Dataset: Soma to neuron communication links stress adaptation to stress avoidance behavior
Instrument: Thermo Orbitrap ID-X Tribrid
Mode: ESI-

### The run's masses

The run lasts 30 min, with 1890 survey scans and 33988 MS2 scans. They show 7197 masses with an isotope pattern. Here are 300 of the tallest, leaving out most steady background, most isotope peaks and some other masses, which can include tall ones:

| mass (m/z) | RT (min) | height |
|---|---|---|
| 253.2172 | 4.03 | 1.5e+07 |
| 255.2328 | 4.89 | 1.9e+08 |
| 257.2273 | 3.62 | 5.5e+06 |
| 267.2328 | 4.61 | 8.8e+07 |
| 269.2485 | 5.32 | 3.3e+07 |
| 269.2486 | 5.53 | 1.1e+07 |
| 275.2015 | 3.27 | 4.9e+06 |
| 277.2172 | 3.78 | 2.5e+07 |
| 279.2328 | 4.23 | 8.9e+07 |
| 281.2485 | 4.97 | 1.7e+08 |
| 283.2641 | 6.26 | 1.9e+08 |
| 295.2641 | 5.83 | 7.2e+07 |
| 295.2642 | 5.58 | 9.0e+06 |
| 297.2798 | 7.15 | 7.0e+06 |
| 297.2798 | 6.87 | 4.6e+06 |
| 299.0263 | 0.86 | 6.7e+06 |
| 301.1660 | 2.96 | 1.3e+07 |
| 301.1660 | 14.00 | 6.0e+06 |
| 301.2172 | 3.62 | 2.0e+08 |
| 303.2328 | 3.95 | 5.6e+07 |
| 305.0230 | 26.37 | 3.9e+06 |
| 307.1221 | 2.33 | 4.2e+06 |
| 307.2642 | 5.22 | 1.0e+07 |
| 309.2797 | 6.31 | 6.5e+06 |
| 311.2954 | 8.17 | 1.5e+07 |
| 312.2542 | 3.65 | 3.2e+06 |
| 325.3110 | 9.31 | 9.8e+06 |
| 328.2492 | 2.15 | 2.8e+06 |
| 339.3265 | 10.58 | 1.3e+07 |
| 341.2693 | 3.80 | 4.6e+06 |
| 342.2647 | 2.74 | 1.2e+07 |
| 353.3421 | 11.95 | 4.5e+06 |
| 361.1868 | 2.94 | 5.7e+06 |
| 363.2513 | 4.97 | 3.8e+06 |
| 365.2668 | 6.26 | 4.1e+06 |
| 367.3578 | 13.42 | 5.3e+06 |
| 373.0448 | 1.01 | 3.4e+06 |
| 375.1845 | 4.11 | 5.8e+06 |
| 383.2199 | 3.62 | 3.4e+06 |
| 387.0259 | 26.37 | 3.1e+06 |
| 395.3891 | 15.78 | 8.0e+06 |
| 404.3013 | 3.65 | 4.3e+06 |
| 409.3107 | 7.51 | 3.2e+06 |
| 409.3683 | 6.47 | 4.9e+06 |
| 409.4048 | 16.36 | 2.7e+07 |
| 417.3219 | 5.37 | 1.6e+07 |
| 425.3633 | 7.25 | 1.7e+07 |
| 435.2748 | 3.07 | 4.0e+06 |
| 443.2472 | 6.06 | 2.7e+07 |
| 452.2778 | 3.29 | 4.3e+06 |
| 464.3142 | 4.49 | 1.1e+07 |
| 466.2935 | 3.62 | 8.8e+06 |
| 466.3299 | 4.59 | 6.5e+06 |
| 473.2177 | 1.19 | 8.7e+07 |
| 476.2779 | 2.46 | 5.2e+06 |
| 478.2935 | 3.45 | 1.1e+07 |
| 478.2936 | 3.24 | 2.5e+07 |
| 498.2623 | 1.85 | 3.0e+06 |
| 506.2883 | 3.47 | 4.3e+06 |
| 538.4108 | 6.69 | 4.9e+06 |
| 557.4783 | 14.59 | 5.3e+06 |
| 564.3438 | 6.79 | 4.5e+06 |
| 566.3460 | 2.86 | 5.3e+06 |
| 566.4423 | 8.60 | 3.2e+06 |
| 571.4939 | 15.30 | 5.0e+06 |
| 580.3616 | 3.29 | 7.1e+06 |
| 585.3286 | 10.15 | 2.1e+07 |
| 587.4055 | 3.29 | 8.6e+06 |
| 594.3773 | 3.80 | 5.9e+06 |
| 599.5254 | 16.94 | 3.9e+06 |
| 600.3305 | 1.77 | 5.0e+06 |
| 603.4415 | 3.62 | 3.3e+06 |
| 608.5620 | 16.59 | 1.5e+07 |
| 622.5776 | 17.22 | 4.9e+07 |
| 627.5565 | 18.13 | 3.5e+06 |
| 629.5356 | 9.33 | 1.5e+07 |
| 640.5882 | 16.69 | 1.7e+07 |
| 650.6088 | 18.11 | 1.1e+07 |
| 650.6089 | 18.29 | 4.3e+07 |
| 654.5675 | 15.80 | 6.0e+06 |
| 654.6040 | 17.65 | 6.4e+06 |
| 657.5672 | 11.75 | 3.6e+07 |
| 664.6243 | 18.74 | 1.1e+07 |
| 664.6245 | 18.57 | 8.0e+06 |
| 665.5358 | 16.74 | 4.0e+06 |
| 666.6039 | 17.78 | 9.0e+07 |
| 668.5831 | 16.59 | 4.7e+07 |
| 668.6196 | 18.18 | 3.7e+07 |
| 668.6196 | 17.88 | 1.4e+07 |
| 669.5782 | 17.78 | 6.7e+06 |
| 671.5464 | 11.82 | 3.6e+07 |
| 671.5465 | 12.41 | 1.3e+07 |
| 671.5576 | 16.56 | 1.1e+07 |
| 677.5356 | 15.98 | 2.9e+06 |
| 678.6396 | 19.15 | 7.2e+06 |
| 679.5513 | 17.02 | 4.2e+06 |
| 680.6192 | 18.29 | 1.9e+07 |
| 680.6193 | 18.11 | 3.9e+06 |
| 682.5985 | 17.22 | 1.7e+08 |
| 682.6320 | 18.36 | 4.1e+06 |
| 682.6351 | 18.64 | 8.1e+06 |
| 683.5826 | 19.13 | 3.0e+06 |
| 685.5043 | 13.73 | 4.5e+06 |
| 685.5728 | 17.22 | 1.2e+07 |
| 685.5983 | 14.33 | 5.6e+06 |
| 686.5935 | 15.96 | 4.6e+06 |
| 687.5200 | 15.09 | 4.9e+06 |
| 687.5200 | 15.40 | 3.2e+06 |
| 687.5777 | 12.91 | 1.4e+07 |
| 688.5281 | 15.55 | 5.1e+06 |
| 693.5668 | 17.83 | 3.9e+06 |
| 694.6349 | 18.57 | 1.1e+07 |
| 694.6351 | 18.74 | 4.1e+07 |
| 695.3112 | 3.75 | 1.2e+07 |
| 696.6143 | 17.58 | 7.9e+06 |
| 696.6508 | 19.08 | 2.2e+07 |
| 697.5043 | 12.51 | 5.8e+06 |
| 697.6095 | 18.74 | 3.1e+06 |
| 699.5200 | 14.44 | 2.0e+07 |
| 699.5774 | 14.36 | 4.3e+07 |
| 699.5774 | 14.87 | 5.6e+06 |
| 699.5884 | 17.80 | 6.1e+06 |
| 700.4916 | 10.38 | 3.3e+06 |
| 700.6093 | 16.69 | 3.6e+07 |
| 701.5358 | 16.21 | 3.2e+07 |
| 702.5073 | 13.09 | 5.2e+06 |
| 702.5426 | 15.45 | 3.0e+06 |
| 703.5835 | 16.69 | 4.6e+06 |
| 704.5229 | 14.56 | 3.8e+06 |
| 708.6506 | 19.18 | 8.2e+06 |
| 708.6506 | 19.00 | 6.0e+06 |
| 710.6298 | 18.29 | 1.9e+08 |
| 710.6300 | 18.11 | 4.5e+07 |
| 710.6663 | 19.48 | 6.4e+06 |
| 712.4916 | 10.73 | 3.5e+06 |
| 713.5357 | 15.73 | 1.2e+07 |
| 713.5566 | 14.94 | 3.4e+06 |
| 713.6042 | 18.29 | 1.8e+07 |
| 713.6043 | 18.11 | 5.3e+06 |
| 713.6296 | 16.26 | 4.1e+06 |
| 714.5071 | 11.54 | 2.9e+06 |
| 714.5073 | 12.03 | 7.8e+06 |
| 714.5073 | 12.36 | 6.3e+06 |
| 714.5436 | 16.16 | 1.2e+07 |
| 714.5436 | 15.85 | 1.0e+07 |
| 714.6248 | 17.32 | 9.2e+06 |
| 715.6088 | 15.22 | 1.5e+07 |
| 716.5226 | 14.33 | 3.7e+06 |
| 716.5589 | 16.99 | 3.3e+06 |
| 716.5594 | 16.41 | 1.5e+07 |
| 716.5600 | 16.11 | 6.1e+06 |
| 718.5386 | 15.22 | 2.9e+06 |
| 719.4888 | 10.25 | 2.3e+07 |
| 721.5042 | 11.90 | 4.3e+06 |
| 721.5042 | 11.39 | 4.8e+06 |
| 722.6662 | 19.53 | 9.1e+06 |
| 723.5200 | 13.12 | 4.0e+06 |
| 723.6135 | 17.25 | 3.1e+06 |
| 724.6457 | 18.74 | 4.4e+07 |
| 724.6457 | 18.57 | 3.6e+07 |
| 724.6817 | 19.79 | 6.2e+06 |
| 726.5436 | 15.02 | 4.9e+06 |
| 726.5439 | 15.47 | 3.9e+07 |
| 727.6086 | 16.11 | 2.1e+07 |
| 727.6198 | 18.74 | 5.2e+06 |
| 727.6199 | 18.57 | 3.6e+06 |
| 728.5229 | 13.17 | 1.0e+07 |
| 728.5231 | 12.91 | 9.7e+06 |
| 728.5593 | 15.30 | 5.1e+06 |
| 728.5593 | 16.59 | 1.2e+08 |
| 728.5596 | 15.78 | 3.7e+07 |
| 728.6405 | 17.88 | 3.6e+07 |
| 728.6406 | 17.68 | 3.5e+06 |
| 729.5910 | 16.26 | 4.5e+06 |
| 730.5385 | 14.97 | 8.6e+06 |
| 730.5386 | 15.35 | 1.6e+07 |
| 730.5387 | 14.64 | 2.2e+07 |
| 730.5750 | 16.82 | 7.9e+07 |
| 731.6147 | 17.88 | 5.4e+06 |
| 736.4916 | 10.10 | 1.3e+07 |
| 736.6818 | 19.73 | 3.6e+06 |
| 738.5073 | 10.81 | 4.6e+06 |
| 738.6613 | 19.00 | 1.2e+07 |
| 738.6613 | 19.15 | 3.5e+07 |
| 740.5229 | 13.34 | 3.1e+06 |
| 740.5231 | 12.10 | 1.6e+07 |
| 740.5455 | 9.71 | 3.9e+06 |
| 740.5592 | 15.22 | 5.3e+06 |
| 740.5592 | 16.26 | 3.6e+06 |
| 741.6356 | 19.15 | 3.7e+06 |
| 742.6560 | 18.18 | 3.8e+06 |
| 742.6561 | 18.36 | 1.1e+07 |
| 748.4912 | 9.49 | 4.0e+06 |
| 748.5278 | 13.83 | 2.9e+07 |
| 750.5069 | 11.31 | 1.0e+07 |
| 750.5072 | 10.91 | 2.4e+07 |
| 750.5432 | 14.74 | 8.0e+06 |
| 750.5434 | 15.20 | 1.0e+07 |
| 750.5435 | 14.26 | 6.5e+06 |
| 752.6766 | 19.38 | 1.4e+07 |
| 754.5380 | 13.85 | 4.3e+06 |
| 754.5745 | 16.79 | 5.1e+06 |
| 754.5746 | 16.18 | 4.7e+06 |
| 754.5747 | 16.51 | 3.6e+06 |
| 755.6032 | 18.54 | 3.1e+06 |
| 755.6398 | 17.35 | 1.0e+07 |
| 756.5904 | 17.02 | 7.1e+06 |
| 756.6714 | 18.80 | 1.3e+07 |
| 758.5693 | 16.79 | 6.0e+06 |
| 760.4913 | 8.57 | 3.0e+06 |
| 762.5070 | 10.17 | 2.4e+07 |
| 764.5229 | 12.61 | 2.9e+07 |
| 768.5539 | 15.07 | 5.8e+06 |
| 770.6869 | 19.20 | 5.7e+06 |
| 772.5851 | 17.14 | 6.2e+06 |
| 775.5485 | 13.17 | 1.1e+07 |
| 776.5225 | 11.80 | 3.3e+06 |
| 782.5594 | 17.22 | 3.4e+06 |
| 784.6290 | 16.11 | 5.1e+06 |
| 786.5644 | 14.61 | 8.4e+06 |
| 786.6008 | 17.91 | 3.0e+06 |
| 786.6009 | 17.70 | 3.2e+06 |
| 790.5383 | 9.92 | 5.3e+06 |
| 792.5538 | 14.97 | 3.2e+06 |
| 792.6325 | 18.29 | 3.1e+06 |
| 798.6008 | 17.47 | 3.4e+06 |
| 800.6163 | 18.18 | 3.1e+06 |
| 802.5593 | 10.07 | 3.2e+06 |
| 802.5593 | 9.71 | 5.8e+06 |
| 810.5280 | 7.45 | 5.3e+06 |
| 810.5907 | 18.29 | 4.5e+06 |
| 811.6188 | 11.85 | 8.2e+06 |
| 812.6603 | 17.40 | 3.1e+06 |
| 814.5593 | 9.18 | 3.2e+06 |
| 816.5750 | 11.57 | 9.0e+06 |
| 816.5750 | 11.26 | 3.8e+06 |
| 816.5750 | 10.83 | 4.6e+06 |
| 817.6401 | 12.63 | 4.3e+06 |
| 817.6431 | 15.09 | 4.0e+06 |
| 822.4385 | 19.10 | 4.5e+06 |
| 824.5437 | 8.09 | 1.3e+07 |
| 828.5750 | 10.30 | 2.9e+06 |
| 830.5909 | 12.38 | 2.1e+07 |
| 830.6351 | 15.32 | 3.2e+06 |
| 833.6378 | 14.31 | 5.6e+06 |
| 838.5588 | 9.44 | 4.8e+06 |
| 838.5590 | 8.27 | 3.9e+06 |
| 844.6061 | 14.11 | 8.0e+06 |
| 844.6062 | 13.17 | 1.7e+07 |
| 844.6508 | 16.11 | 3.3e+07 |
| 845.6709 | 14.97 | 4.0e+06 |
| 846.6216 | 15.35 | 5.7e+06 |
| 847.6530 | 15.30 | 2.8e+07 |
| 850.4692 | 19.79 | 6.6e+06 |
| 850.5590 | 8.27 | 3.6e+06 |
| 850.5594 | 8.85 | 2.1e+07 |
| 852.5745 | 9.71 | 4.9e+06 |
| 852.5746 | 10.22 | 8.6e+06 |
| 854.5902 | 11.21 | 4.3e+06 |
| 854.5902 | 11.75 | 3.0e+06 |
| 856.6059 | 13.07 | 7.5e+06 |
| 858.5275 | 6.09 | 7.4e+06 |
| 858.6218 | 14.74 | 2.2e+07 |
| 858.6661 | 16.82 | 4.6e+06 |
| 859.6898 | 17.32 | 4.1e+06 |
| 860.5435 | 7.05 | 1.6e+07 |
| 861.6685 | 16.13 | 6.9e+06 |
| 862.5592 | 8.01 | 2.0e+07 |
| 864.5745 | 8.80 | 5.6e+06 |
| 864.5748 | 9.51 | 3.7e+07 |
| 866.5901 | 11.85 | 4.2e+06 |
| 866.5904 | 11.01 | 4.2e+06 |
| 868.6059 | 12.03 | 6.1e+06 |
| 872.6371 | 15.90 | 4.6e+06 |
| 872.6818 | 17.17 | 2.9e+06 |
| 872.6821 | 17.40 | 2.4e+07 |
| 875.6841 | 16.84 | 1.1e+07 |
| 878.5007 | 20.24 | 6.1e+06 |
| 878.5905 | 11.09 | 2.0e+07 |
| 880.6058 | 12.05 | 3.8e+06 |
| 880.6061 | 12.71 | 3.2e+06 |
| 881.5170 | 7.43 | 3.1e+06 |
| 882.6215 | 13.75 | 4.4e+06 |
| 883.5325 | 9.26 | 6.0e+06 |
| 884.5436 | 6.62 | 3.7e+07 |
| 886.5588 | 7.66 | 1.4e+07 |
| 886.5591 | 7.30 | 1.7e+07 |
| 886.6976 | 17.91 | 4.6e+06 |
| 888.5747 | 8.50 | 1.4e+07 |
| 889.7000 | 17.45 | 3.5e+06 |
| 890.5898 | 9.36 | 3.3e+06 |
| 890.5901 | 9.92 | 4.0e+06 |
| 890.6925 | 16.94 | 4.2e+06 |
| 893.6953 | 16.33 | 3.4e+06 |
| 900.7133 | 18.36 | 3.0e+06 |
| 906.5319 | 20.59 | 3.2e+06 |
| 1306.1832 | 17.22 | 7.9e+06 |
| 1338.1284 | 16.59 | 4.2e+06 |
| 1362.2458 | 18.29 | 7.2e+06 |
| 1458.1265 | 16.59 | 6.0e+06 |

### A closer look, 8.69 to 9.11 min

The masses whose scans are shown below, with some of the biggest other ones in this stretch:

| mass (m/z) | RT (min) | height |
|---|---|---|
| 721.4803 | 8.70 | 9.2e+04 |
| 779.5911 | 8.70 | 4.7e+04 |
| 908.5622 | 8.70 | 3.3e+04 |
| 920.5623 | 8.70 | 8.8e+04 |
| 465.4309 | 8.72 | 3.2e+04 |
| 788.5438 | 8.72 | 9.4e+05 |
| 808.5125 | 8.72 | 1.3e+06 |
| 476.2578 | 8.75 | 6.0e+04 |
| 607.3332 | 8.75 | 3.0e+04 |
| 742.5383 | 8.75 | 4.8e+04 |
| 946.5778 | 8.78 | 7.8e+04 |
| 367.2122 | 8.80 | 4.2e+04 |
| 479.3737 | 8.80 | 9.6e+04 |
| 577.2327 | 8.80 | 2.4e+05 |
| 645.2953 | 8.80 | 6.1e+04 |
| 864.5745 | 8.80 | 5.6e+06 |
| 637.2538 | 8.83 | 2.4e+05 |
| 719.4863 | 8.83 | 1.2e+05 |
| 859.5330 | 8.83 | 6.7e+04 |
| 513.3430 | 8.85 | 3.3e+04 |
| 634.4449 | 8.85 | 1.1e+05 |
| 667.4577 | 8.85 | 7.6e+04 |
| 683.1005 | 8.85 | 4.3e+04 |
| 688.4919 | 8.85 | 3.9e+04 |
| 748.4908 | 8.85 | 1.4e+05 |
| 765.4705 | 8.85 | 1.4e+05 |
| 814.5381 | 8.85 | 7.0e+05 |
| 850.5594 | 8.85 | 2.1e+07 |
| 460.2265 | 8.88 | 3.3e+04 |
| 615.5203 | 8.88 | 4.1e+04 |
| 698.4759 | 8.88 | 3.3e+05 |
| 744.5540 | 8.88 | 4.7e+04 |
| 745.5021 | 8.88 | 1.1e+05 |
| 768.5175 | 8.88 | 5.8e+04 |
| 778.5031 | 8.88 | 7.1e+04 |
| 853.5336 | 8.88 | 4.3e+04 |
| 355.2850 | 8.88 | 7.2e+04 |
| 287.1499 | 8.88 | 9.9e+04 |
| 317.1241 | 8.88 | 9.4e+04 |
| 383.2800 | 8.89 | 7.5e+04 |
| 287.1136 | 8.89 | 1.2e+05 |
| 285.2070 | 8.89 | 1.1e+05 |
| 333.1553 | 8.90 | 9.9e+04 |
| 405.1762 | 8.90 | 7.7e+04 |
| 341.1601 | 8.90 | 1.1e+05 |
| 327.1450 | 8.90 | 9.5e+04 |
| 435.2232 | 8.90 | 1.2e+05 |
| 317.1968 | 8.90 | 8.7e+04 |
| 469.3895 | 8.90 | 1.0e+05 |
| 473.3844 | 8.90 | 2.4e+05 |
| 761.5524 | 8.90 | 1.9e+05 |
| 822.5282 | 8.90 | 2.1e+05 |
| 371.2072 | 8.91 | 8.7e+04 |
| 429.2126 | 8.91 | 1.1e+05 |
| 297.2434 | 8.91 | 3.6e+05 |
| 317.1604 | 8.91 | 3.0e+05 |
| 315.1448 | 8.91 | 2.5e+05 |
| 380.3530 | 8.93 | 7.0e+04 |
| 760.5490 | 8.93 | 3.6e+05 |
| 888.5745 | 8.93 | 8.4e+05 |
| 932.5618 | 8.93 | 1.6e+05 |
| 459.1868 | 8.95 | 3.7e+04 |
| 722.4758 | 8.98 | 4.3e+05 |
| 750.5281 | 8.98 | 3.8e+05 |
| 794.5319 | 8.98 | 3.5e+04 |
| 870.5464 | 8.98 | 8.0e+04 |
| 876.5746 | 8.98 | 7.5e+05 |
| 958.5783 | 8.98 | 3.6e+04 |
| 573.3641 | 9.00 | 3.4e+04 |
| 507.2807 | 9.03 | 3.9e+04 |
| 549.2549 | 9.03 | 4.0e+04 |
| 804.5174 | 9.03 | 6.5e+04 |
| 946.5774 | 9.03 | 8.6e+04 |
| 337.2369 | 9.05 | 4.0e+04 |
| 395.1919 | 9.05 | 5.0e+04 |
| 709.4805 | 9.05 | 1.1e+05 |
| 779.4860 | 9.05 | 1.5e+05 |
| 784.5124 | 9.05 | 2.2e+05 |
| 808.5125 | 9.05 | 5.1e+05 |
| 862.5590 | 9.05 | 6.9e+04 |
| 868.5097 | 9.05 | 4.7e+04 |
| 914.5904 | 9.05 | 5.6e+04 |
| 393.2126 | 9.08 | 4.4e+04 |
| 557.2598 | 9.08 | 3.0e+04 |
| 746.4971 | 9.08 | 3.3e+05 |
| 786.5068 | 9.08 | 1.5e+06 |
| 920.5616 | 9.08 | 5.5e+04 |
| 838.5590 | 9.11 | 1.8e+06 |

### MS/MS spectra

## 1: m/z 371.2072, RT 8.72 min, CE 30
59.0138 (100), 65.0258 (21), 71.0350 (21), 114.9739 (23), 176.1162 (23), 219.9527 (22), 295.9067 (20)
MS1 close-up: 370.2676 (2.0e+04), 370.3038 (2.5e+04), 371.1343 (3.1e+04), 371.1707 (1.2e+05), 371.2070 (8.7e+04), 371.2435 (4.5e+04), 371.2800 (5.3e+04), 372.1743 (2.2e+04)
Ion formula C19H31O7-; adduct and structure open. This scan alone may not settle the call. The spectrum may be mixed.

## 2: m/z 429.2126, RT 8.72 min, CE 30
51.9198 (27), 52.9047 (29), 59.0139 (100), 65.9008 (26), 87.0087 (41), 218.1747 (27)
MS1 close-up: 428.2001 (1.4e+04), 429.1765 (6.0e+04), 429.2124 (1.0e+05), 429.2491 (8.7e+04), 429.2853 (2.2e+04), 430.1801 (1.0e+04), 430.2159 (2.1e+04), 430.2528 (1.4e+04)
Tentative composition C21H33O9-. This scan alone may not settle the call. Confidence 0.70. The spectrum may be mixed.
Fragment ions: 59.0139 C2H3O2-; 87.0087 C3H3O3-

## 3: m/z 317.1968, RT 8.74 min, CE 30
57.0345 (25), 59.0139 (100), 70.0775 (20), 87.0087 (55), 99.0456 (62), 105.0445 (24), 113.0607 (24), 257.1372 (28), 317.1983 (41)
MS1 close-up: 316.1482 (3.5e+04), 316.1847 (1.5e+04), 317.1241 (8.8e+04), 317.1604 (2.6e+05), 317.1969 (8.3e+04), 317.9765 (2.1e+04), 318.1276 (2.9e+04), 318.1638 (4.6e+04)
Ion formula C16H29O6-; adduct and structure open. Confidence 0.98.
Fragment ions: 57.0345 C3H5O-; 59.0139 C2H3O2-; 87.0087 C3H3O3-; 99.0456 C5H7O2-; 113.0607 C6H9O2-; 317.1983 C16H29O6- precursor

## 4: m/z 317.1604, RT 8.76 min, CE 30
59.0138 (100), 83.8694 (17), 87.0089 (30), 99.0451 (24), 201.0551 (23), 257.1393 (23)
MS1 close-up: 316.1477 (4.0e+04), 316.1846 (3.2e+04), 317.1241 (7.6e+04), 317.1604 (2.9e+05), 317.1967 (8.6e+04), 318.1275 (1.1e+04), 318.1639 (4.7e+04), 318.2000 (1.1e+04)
Tentative composition C15H25O7-. Confidence 0.69.
Fragment ions: 59.0138 C2H3O2-; 87.0089 C3H3O3-; 99.0451 C5H7O2-; 201.0551 C12H9O3-; 257.1393 C13H21O5-

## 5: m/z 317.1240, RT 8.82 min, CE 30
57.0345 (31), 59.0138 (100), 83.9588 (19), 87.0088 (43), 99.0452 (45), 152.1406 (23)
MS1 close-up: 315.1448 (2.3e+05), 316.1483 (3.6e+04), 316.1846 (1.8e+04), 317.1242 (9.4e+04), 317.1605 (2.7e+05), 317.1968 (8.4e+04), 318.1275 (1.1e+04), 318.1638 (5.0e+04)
Ion formula C14H21O8-; adduct and structure open. Confidence 0.95.
Fragment ions: 57.0345 C3H5O-; 59.0138 C2H3O2-; 87.0088 C3H3O3-; 99.0452 C5H7O2-

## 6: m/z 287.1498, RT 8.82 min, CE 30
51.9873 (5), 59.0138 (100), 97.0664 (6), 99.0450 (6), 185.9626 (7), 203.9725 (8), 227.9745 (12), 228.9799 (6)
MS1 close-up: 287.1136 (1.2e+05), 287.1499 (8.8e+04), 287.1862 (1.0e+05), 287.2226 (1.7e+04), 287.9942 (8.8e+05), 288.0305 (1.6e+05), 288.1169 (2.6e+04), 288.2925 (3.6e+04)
Tentative composition C14H23O6-. Confidence 0.57. The spectrum may be mixed.
Fragment ions: 59.0138 C2H3O2-; 97.0664 C6H9O-; 99.0450 C5H7O2-

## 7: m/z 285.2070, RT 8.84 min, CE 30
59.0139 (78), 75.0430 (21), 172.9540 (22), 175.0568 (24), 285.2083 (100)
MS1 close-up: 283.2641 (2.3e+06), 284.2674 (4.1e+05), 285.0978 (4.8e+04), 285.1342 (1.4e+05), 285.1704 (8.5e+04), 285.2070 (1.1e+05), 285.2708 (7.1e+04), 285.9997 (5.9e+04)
Ion formula C16H29O4-; adduct and structure open. Confidence 0.91.
Fragment ions: 59.0139 C2H3O2-; 285.2083 C16H29O4- precursor

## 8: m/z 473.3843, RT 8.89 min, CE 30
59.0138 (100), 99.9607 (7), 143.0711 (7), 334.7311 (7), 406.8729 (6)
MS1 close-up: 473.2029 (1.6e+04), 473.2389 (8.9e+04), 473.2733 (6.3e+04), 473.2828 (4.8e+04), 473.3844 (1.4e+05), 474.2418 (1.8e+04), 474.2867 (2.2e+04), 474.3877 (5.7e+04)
Tentative composition C27H53O6-. Confidence 0.71. The spectrum may be mixed.
Fragment ions: 59.0138 C2H3O2-; 143.0711 C7H11O3-

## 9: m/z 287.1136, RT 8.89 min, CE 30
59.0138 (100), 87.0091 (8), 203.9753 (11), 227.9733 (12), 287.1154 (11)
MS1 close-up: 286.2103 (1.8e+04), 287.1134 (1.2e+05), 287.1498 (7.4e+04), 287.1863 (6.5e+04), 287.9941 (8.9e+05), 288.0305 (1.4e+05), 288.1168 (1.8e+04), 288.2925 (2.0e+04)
Tentative composition C13H19O7-. Confidence 0.56. The spectrum may be mixed.
Fragment ions: 59.0138 C2H3O2-; 87.0091 C3H3O3-; 287.1154 C13H19O7- precursor

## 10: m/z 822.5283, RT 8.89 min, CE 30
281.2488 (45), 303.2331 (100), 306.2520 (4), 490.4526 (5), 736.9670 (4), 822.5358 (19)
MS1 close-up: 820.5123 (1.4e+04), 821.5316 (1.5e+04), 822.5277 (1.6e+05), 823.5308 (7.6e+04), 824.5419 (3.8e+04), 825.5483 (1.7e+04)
Ion formula C45H77NO10P-; adduct and structure open. Confidence 0.98.
Fragment ions: 281.2488 C18H33O2-; 303.2331 C20H31O2-; 822.5358 C45H77NO10P- precursor

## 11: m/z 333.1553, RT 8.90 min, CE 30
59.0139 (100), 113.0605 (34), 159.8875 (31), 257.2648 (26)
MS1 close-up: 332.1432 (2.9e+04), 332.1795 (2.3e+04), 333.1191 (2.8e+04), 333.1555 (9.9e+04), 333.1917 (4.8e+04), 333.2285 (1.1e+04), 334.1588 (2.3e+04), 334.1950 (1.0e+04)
Ion formula C15H25O8-; adduct and structure open. This scan alone may not settle the call. Confidence 0.96.
Fragment ions: 59.0139 C2H3O2-; 113.0605 C6H9O2-

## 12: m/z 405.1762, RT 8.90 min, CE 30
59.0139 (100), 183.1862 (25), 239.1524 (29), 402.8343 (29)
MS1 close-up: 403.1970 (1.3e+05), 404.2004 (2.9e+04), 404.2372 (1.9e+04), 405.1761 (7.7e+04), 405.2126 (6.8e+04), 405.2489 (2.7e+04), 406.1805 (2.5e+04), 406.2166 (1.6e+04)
Tentative composition C18H29O10-. Confidence 0.72. The spectrum may be mixed.
Fragment ions: 59.0139 C2H3O2-

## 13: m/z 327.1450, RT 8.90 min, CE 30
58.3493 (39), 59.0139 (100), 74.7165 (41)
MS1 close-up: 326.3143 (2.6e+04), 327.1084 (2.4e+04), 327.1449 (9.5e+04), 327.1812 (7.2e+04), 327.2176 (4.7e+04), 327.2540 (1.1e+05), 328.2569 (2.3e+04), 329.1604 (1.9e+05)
Tentative composition C16H23O7-. This scan alone may not settle the call. Confidence 0.88. The spectrum may be mixed.
Fragment ions: 59.0139 C2H3O2-

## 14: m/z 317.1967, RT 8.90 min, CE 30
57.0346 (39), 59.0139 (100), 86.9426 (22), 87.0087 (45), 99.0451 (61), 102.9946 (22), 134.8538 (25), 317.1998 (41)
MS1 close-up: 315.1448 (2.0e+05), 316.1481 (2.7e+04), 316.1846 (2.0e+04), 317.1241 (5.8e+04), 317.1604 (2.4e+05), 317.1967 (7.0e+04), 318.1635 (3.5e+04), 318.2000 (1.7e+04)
Ion formula C16H29O6-; adduct and structure open. Confidence 0.98.
Fragment ions: 57.0346 C3H5O-; 59.0139 C2H3O2-; 87.0087 C3H3O3-; 99.0451 C5H7O2-; 317.1998 C16H29O6- precursor

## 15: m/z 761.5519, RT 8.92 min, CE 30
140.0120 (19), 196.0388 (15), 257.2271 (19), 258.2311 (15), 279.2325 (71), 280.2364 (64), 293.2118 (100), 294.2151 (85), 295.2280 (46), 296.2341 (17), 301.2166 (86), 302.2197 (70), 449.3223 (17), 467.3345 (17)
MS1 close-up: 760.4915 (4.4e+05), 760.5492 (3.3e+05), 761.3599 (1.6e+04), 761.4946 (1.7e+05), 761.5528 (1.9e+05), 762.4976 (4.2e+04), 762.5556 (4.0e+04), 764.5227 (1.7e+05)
A weak lead: PE O-36:2;O2, C41H80NO9P, [M-H]-. The selected precursor is its M+1 isotope peak. Confidence 0.57. The spectrum may be mixed.

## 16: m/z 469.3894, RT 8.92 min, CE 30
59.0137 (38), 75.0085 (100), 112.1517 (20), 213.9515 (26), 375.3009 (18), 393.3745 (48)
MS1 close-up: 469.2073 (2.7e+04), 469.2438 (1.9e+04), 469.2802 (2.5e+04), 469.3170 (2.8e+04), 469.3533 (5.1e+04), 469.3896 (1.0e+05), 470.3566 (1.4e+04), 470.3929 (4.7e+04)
Ranked ion formulas (unconfirmed): C28H53O5- 0.85. Assuming C28H53O5-: fragment formulas: 393.3745 C26H49O2-, 75.0085 C2H3O3-, 59.0137 C2H3O2-. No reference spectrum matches. The spectrum may be mixed.

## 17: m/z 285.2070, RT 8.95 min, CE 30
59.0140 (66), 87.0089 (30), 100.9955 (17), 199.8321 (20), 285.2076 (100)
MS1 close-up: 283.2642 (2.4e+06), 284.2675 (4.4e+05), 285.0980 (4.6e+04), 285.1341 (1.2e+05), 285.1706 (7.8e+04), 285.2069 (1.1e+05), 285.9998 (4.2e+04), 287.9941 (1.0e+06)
Tentative composition C16H29O4-. Confidence 0.69. The spectrum may be mixed.
Fragment ions: 59.0140 C2H3O2-; 87.0089 C3H3O3-; 285.2076 C16H29O4- precursor

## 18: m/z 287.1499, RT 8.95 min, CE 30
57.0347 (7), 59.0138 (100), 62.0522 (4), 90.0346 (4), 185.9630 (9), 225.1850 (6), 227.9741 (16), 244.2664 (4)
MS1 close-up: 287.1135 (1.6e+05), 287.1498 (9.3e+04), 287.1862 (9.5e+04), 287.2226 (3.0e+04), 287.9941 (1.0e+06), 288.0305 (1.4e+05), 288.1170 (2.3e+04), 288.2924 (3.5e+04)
Tentative composition C14H23O6-. Confidence 0.57. The spectrum may be mixed.
Fragment ions: 57.0347 C3H5O-; 59.0138 C2H3O2-

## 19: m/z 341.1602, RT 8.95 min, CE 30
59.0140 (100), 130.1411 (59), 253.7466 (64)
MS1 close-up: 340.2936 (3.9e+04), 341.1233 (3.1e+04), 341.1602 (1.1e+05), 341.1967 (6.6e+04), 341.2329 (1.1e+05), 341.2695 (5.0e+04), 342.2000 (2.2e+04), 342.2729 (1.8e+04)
Tentative composition C17H25O7-. The spectrum may be mixed.

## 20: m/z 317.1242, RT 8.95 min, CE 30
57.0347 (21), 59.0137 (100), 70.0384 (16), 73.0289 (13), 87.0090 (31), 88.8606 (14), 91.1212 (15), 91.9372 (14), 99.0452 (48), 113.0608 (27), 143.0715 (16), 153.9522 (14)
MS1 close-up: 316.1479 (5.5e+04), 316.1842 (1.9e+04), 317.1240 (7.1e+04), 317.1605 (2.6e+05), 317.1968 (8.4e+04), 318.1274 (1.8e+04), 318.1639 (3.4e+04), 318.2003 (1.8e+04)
Tentative composition C14H21O8-. Confidence 0.57. The spectrum may be mixed.
Fragment ions: 57.0347 C3H5O-; 59.0137 C2H3O2-; 73.0289 C3H5O2-; 87.0090 C3H3O3-; 99.0452 C5H7O2-; 113.0608 C6H9O2-; 143.0715 C7H11O3-

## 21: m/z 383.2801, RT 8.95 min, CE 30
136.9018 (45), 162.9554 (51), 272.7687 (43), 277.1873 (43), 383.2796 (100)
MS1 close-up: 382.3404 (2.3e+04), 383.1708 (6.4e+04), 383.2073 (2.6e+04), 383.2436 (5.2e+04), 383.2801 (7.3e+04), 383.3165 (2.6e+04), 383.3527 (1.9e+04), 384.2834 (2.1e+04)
Tentative composition C22H39O5-. This scan alone may not settle the call. Much of the strong signal is not assigned to this ion. The spectrum may be mixed.

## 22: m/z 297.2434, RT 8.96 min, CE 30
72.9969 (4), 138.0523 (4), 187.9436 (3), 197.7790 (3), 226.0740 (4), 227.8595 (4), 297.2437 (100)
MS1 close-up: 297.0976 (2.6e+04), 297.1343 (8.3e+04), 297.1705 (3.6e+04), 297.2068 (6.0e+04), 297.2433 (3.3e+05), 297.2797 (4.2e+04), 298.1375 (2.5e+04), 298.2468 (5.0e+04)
Ion formula C18H33O3-; adduct and structure open. This scan alone may not settle the call.

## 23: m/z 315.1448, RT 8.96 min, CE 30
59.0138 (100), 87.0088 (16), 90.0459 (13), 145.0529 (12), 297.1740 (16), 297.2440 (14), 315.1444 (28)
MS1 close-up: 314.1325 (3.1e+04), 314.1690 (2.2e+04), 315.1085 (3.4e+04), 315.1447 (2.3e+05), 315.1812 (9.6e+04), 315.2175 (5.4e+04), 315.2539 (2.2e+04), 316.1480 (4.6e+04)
Ion formula C15H23O7-; adduct and structure open. This scan alone may not settle the call. Confidence 0.93.
Fragment ions: 59.0138 C2H3O2-; 87.0088 C3H3O3-; 315.1444 C15H23O7- precursor

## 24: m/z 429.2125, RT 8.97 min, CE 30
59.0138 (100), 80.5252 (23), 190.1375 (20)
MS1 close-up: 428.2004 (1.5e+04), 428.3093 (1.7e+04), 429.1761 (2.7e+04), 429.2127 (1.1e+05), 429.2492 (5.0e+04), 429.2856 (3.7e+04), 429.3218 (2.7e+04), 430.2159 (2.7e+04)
Tentative composition C21H33O9-. This scan alone may not settle the call. Confidence 0.83. The spectrum may be mixed.
Fragment ions: 59.0138 C2H3O2-

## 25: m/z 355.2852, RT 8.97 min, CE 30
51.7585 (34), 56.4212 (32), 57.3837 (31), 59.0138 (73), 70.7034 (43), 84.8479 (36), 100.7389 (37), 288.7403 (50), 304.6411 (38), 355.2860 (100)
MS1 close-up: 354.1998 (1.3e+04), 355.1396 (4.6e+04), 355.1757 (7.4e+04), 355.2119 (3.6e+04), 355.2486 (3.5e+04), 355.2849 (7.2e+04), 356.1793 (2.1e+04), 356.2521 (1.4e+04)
Ion formula C21H39O4-; adduct and structure open. This scan alone may not settle the call. Much of the strong signal is not assigned to this ion. The spectrum may be mixed.

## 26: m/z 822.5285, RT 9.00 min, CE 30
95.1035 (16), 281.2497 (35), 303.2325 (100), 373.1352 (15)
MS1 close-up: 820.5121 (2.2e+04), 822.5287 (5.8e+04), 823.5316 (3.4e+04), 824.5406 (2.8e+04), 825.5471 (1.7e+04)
Tentative composition C43H78NNaO10P-. This ion alone may not settle the call. Confidence 0.81.
Fragment ions: 303.2325 C20H31O2-

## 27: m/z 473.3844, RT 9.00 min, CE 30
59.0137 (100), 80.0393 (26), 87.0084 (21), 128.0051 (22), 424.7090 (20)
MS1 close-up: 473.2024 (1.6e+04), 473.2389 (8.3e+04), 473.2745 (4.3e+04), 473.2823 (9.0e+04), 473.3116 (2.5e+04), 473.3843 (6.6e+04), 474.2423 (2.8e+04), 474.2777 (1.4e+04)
Tentative composition C27H53O6-. This scan alone may not settle the call. Confidence 0.82. The spectrum may be mixed.
Fragment ions: 59.0137 C2H3O2-; 87.0084 C3H3O3-

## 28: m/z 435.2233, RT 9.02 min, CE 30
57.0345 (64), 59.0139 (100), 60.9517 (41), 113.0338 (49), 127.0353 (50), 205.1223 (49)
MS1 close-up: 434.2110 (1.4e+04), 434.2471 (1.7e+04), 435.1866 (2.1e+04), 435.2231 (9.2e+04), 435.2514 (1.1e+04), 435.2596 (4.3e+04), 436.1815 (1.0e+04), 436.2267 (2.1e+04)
Tentative composition C20H35O10-. This scan alone may not settle the call.

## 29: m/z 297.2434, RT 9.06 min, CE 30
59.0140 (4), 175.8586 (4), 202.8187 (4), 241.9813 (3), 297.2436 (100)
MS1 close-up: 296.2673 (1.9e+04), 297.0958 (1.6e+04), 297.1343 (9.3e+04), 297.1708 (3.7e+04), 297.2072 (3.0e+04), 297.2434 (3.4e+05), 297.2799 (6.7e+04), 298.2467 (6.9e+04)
Ion formula C18H33O3-; adduct and structure open.

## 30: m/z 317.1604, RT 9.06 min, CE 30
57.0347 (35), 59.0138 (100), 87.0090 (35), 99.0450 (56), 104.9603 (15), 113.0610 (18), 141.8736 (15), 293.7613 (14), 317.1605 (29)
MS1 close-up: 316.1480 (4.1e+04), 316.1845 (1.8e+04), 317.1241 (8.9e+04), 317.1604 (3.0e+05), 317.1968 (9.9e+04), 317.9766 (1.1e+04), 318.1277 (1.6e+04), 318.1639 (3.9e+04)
Ion formula C15H25O7-; adduct and structure open. Confidence 0.92.
Fragment ions: 57.0347 C3H5O-; 59.0138 C2H3O2-; 87.0090 C3H3O3-; 99.0450 C5H7O2-; 113.0610 C6H9O2-; 317.1605 C15H25O7- precursor

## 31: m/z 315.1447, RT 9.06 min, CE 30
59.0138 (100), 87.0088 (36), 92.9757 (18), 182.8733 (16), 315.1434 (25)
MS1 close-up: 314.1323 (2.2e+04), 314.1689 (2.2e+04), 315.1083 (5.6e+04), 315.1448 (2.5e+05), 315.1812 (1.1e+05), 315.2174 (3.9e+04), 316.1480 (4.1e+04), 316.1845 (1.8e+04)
Ion formula C15H23O7-; adduct and structure open. This scan alone may not settle the call. Confidence 0.90.
Fragment ions: 59.0138 C2H3O2-; 87.0088 C3H3O3-; 315.1434 C15H23O7- precursor

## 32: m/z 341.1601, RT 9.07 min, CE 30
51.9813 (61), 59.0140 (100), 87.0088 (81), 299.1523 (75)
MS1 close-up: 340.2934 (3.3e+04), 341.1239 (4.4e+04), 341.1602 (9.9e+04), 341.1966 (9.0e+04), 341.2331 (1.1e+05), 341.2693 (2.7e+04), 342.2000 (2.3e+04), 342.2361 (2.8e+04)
Ion formula C17H25O7-; adduct and structure open. Confidence 0.92.
Fragment ions: 59.0140 C2H3O2-; 87.0088 C3H3O3-

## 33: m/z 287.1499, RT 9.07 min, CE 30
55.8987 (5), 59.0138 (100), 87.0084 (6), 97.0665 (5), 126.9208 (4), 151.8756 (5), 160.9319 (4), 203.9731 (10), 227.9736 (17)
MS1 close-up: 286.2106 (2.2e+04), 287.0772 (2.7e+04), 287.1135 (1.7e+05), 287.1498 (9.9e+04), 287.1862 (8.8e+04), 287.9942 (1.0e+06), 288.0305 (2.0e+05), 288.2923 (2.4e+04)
Tentative composition C14H23O6-. Confidence 0.57. The spectrum may be mixed.
Fragment ions: 59.0138 C2H3O2-; 87.0084 C3H3O3-; 97.0665 C6H9O-

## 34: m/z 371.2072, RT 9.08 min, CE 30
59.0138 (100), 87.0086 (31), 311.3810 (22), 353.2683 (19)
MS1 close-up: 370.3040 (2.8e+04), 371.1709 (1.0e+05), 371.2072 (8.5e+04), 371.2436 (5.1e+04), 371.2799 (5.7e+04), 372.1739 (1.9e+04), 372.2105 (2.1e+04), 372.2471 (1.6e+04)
Tentative composition C19H31O7-. Confidence 0.62. The spectrum may be mixed.
Fragment ions: 59.0138 C2H3O2-; 87.0086 C3H3O3-

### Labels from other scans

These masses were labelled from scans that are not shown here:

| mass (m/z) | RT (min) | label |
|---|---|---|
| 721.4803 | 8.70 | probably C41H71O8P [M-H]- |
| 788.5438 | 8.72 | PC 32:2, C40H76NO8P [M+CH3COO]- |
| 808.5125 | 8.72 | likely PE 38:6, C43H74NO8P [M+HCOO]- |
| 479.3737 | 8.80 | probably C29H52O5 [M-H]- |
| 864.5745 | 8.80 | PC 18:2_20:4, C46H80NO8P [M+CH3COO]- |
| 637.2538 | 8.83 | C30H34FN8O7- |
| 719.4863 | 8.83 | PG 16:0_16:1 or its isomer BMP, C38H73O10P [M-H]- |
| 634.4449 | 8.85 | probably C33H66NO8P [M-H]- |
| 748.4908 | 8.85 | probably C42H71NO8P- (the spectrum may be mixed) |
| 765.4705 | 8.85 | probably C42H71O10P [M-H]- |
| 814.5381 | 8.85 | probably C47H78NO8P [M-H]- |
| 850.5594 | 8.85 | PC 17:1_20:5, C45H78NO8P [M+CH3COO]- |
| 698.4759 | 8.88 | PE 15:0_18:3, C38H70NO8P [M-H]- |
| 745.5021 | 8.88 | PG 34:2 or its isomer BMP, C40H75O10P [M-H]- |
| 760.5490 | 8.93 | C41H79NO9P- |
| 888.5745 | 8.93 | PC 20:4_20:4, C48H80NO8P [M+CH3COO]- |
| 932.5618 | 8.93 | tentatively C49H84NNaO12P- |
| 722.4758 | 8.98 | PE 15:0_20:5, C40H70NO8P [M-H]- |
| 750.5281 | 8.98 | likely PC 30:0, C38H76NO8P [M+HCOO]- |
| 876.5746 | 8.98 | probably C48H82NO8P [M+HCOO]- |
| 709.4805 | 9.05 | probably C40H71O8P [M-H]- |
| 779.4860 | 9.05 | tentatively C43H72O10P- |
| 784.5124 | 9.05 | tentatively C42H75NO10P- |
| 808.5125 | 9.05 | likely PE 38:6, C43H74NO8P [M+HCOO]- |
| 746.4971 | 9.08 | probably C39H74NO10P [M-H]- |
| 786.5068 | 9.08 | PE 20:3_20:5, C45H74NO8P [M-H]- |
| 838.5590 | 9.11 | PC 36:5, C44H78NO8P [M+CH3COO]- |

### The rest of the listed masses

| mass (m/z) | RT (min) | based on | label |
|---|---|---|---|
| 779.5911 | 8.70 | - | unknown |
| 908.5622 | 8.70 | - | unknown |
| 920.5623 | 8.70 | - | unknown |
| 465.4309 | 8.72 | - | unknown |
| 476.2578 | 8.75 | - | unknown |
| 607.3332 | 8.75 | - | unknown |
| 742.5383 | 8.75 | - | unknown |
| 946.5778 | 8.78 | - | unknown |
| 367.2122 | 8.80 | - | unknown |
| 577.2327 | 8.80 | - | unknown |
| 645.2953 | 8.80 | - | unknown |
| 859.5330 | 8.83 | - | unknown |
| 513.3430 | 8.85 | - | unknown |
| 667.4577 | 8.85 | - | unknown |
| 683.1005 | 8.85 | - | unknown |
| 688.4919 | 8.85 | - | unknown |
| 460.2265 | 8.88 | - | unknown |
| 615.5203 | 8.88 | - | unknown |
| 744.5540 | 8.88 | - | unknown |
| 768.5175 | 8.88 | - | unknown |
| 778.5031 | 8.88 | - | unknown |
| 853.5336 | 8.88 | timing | probably [M+NO3]- of the molecule that gives 850.5594 (PC 17:1_20:5) |
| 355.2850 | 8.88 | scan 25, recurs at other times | probably C21H39O4- (the spectrum may be mixed) (perhaps background, or a peak's tail) |
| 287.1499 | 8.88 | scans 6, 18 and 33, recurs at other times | tentatively C14H23O6- (the spectrum may be mixed) (perhaps background, or a peak's tail) |
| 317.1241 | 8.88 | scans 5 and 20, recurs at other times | C14H21O8- (perhaps background, or a peak's tail) |
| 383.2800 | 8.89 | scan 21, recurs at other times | tentatively C22H39O5- (the spectrum may be mixed) (perhaps background, or a peak's tail) |
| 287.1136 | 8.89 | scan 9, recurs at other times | tentatively C13H19O7- (the spectrum may be mixed) (perhaps background, or a peak's tail) |
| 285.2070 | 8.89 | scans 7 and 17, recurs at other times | C16H29O4- (perhaps background, or a peak's tail) |
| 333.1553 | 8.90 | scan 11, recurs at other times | probably C15H25O8- (perhaps background, or a peak's tail) |
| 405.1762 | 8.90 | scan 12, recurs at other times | tentatively C18H29O10- (the spectrum may be mixed) (perhaps background, or a peak's tail) |
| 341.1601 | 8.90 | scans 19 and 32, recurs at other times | tentatively C17H25O7- (the spectrum may be mixed) (perhaps background, or a peak's tail) |
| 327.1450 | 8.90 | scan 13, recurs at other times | tentatively C16H23O7- (the spectrum may be mixed) (perhaps background, or a peak's tail) |
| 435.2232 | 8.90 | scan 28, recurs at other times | tentatively C20H35O10- (perhaps background, or a peak's tail) |
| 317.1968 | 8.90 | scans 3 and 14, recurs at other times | C16H29O6- (perhaps background, or a peak's tail) |
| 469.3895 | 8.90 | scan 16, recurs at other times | unknown (perhaps background, or a peak's tail) |
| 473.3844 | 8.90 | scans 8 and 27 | tentatively C27H53O6- (the spectrum may be mixed) |
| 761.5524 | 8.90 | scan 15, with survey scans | probably an isotope peak of 760.5490 |
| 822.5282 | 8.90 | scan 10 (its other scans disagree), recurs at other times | C45H77NO10P- (perhaps background, or a peak's tail) |
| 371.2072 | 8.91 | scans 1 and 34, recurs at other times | probably C19H31O7- (the spectrum may be mixed) (perhaps background, or a peak's tail) |
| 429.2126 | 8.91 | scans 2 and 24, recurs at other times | tentatively C21H33O9- (the spectrum may be mixed) (perhaps background, or a peak's tail) |
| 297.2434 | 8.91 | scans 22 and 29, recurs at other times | probably C18H33O3- (perhaps background, or a peak's tail) |
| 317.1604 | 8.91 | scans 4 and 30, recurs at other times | tentatively C15H25O7- (perhaps background, or a peak's tail) |
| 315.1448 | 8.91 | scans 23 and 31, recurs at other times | probably C15H23O7- (perhaps background, or a peak's tail) |
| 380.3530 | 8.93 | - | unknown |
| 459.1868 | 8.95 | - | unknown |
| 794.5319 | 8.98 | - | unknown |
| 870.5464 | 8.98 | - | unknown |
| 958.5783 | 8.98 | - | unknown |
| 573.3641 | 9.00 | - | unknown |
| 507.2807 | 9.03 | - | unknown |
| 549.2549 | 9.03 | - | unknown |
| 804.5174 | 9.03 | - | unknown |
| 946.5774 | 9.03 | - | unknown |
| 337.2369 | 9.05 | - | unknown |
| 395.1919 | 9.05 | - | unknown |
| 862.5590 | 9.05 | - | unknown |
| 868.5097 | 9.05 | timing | probably [M-H+CH3COONa]- of the molecule that gives 786.5068 (PE 20:3_20:5) |
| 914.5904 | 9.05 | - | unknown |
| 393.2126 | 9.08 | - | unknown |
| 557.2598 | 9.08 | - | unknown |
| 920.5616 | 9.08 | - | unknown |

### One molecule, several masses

- At 8.85 min, 2 masses probably come from one molecule, PC 17:1_20:5 (C45H78NO8P): 850.5594 [M+CH3COO]- and 853.5336 [M+NO3]-.
- At 9.08 min, 2 masses probably come from one molecule, PE 20:3_20:5 (C45H74NO8P): 786.5068 [M-H]- and 868.5097 [M-H+CH3COONa]-.